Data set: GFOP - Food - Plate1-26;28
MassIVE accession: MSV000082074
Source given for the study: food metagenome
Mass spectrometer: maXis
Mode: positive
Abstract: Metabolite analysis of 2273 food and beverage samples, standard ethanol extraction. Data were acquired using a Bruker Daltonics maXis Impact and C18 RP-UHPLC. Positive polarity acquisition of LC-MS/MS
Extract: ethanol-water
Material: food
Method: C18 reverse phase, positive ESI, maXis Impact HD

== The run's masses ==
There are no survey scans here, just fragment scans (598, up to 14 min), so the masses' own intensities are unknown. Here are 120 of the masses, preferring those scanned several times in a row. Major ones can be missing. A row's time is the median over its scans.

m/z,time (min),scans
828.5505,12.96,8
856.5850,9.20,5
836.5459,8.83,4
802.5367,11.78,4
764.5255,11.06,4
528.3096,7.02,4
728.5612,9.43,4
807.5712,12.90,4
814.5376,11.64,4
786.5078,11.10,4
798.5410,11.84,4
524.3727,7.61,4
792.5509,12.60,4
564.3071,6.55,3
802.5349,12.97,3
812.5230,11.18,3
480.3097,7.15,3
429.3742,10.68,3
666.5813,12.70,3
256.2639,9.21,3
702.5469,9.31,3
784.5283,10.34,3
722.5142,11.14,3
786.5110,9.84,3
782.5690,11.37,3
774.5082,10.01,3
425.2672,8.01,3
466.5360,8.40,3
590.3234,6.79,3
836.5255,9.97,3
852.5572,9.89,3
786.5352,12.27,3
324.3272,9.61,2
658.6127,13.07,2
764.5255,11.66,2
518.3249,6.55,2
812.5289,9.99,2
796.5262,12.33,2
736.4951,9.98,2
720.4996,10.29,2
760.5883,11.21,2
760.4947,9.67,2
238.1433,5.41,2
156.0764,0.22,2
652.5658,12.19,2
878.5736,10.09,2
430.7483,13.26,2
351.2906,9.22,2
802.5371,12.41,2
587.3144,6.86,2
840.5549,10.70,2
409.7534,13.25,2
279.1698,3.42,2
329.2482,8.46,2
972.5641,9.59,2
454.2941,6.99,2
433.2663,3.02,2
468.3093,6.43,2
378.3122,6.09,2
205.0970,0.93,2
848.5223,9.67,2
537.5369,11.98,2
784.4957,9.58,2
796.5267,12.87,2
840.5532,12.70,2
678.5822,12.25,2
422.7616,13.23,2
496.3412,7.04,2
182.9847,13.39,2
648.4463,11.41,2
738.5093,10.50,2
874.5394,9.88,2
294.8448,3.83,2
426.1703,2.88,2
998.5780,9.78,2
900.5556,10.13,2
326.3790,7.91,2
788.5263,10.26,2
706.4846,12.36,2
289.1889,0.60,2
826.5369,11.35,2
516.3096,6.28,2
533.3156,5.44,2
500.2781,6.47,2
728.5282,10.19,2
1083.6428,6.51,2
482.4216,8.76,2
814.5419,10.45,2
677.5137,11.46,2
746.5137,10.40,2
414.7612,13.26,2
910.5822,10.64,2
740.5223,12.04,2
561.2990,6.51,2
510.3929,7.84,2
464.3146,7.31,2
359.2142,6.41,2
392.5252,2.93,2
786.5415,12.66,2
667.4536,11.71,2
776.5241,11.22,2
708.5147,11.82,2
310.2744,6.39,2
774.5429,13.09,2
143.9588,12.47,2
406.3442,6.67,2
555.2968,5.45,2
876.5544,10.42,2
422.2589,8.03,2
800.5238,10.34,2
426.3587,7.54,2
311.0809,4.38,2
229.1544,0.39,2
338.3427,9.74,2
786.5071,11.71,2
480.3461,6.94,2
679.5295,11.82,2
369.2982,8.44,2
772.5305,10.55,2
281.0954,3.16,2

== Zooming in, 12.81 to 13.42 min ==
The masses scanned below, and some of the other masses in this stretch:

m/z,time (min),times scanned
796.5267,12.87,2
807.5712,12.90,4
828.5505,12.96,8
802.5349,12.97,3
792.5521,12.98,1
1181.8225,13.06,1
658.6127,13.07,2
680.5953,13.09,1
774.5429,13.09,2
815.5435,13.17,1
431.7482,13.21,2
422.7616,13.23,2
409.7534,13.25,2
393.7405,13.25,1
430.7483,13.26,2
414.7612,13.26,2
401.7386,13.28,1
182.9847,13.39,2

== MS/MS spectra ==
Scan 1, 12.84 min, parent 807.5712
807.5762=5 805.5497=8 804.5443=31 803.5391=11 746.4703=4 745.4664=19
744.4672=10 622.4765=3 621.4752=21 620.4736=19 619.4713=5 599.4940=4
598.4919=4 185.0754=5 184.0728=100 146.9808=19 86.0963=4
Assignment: Ion formula probably C44H82NNaO8P+. The selected precursor is its M+1 isotope peak.

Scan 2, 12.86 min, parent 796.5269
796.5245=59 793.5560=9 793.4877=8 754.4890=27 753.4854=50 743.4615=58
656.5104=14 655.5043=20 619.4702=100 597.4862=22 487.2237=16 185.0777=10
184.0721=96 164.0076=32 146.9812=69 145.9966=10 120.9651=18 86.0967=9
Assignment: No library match. Formula: undetermined. Precursor loses C2H8NO4P to 655.5043. Fragments with one fitting formula: 86.0967 C5H12N+.

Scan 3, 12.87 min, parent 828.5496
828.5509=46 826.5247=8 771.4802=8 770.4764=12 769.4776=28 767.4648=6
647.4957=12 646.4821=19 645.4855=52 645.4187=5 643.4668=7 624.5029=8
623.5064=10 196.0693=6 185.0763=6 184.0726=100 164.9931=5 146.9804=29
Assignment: Ion formula probably C46H80NNaO8P+.
Assigned peaks:
- 164.9931 C2H7NaO5P+
- 769.4776 C43H71NaO8P+ (C3H9N lost)
- 828.5509 C46H80NNaO8P+ precursor

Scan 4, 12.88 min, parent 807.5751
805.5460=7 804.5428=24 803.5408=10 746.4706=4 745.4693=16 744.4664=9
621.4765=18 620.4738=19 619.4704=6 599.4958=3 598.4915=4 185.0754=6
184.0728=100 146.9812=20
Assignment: Ion formula probably C44H82NNaO8P+. The selected precursor is its M+1 isotope peak.

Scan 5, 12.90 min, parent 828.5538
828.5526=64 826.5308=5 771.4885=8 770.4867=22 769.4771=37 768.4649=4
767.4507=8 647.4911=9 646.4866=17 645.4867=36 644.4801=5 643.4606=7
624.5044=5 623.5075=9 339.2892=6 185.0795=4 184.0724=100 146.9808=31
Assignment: Ion formula probably C46H80NNaO8P+.
Assigned peaks:
- 146.9808 C2H5NaO4P+
- 339.2892 C21H39O3+
- 769.4771 C43H71NaO8P+ (C3H9N lost)
- 770.4867 C43H72NaO8P+•
- 828.5526 C46H80NNaO8P+ precursor

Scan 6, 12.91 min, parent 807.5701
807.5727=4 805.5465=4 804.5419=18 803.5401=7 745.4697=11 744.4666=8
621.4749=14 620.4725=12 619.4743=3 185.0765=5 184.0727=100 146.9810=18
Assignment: Ion formula probably C44H82NNaO8P+. The selected precursor is its M+1 isotope peak.

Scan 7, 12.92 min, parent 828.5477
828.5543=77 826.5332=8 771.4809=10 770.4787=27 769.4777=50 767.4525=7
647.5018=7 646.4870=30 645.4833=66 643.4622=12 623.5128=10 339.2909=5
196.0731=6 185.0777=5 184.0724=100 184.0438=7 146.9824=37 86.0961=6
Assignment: Ion formula probably C46H80NNaO8P+. Class: Glycerophospholipids.
Assigned peaks:
- 86.0961 C5H12N+
- 146.9824 C2H5NaO4P+
- 769.4777 C43H71NaO8P+ (C3H9N lost)
- 828.5543 C46H80NNaO8P+ precursor

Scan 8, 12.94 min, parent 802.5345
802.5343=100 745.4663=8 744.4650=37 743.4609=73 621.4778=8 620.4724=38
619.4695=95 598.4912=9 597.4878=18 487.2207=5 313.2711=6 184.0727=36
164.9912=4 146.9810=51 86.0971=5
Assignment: C44H78NNaO8P+; most likely C44H78NO8P as [M+Na]+. No structure assigned. Class: Glycerophospholipids.
Assigned peaks:
- 86.0971 C5H12N+
- 146.9810 C2H5NaO4P+
- 164.9912 C2H7NaO5P+
- 487.2207 C25H37NaO6P+
- 743.4609 C41H69NaO8P+ (C3H9N lost)
- 802.5343 C44H78NNaO8P+ precursor

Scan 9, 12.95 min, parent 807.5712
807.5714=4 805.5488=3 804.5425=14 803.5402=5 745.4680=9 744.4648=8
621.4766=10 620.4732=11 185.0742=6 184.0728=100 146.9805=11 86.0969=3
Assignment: Ion formula probably C44H82NNaO8P+. The selected precursor is its M+1 isotope peak.

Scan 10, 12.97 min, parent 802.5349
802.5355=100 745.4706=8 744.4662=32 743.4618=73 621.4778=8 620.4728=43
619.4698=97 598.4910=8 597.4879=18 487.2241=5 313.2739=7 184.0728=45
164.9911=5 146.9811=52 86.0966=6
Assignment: Lipid PC 36:5 (C44H78NO8P, [M+Na]+); chains and positions are not fixed.
Assigned peaks:
- 86.0966 C5H12N+
- 146.9811 C2H5NaO4P+
- 313.2739 C19H37O3+
- 597.4879 C39H65O4+
- 743.4618 C41H69NaO8P+ (C3H9N lost)
- 802.5355 C44H78NNaO8P+ precursor

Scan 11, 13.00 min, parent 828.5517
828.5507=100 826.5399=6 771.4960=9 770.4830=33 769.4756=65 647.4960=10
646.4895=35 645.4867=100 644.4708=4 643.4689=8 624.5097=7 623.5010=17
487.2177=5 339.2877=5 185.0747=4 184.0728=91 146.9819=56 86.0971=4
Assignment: Ion formula probably C46H80NNaO8P+. Class: Glycerophospholipids.
Assigned peaks:
- 86.0971 C5H12N+
- 146.9819 C2H5NaO4P+
- 769.4756 C43H71NaO8P+ (C3H9N lost)
- 770.4830 C43H72NaO8P+•
- 828.5507 C46H80NNaO8P+ precursor

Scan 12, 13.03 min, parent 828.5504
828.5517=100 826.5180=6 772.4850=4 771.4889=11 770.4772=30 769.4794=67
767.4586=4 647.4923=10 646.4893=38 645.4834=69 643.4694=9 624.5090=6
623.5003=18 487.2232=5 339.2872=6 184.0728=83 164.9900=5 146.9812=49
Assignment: The ion is C46H80NNaO8P+. Class: Glycerophospholipids.
Assigned peaks:
- 146.9812 C2H5NaO4P+
- 339.2872 C19H40NaO3+
- 487.2232 C25H37NaO6P+
- 769.4794 C43H71NaO8P+ (C3H9N lost)
- 772.4850 C42H72NNaO8P+ (C4H8 lost)
- 828.5517 C46H80NNaO8P+ precursor

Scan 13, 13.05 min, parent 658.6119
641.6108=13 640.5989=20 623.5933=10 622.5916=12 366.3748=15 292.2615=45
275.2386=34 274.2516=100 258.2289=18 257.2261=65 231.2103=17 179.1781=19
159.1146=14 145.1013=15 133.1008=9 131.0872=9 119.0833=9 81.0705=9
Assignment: C43H80NO3+; most likely C43H79NO3 as [M+H]+. No structure assigned.
Assigned peaks:
- 81.0705 C6H9+
- 133.1008 C10H13+
- 145.1013 C11H13+
- 231.2103 C17H27+
- 257.2261 C19H29+
- 274.2516 C19H32N+
- 622.5916 C43H76NO+ (2 H2O lost)
- 640.5989 C43H78NO2+ (H2O lost)
- 641.6108 C43H79NO2+•

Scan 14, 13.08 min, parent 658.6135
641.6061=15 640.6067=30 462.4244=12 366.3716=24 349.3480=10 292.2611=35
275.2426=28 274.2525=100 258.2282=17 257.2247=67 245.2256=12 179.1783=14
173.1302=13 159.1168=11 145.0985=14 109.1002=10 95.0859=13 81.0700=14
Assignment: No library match. Formula: undetermined. Fragments with one fitting formula: 159.1168 C12H15+, 95.0859 C7H11+, 81.0700 C6H9+.

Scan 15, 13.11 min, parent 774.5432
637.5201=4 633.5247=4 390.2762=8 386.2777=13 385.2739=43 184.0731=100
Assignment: The ion is C45H77NO7P+.
Assigned peaks:
- 385.2739 C25H37O3+
- 390.2762 C20H41NO4P+
- 633.5247 C43H69O3+ (C2H8NO4P lost)

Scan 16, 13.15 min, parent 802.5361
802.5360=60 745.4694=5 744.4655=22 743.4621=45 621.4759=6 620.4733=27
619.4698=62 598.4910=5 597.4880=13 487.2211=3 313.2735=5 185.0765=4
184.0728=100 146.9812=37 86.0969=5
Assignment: The ion is C44H78NNaO8P+. Class: Glycerophospholipids.
Assigned peaks:
- 86.0969 C5H12N+
- 146.9812 C2H5NaO4P+
- 313.2735 C19H37O3+
- 597.4880 C39H65O4+
- 743.4621 C41H69NaO8P+ (C3H9N lost)
- 802.5360 C44H78NNaO8P+ precursor

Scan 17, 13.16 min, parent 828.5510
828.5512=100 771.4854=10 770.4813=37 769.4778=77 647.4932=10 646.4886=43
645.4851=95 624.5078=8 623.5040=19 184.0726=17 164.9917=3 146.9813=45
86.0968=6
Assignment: The ion is C46H80NNaO8P+.
Assigned peaks:
- 86.0968 C5H12N+
- 146.9813 C2H5NaO4P+
- 623.5040 C41H67O4+
- 769.4778 C43H71NaO8P+ (C3H9N lost)
- 828.5512 C46H80NNaO8P+ precursor

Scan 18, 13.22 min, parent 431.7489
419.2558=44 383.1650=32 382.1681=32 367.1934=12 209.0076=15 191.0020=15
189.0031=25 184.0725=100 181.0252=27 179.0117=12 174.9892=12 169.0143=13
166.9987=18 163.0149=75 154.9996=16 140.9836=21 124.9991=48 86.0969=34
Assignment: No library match. Formula: undetermined. Fragments with one fitting formula: 86.0969 C5H12N+.

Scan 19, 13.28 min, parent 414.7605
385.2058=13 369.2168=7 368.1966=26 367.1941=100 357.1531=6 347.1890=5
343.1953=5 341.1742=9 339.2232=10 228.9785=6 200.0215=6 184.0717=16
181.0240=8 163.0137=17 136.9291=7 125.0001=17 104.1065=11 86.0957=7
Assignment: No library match. Formula: undetermined. Fragments with one fitting formula: 104.1065 C5H14NO+, 86.0957 C5H12N+.

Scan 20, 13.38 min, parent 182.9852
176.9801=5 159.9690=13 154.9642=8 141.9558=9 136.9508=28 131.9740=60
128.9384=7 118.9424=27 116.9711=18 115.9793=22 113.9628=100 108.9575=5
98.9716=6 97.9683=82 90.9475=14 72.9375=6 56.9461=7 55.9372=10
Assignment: Reads as inorganic or metal-containing ion.

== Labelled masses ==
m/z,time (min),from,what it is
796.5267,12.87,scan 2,not assigned
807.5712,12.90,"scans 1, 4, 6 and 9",perhaps an isotope peak of C44H82NNaO8P+
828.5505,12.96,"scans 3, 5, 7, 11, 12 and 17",tentatively C46H80NNaO8P+
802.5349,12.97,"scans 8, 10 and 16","PC 36:5, C44H78NO8P [M+Na]+"
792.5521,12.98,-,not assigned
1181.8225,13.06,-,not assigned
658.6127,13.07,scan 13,probably C43H79NO3 [M+H]+
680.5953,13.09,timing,probably [M+Na]+ of the molecule that gives 658.6127 (C43H79NO3)
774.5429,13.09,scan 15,C45H77NO7P+
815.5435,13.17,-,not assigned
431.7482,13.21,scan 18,not assigned
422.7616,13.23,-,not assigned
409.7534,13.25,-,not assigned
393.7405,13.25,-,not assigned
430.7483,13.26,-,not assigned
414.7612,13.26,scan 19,not assigned
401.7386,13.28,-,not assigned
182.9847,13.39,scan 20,probably an inorganic or metal-containing ion

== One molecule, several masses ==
- At 13.07 min, 2 masses probably come from one molecule, C43H79NO3: 658.6127 [M+H]+ and 680.5953 [M+Na]+.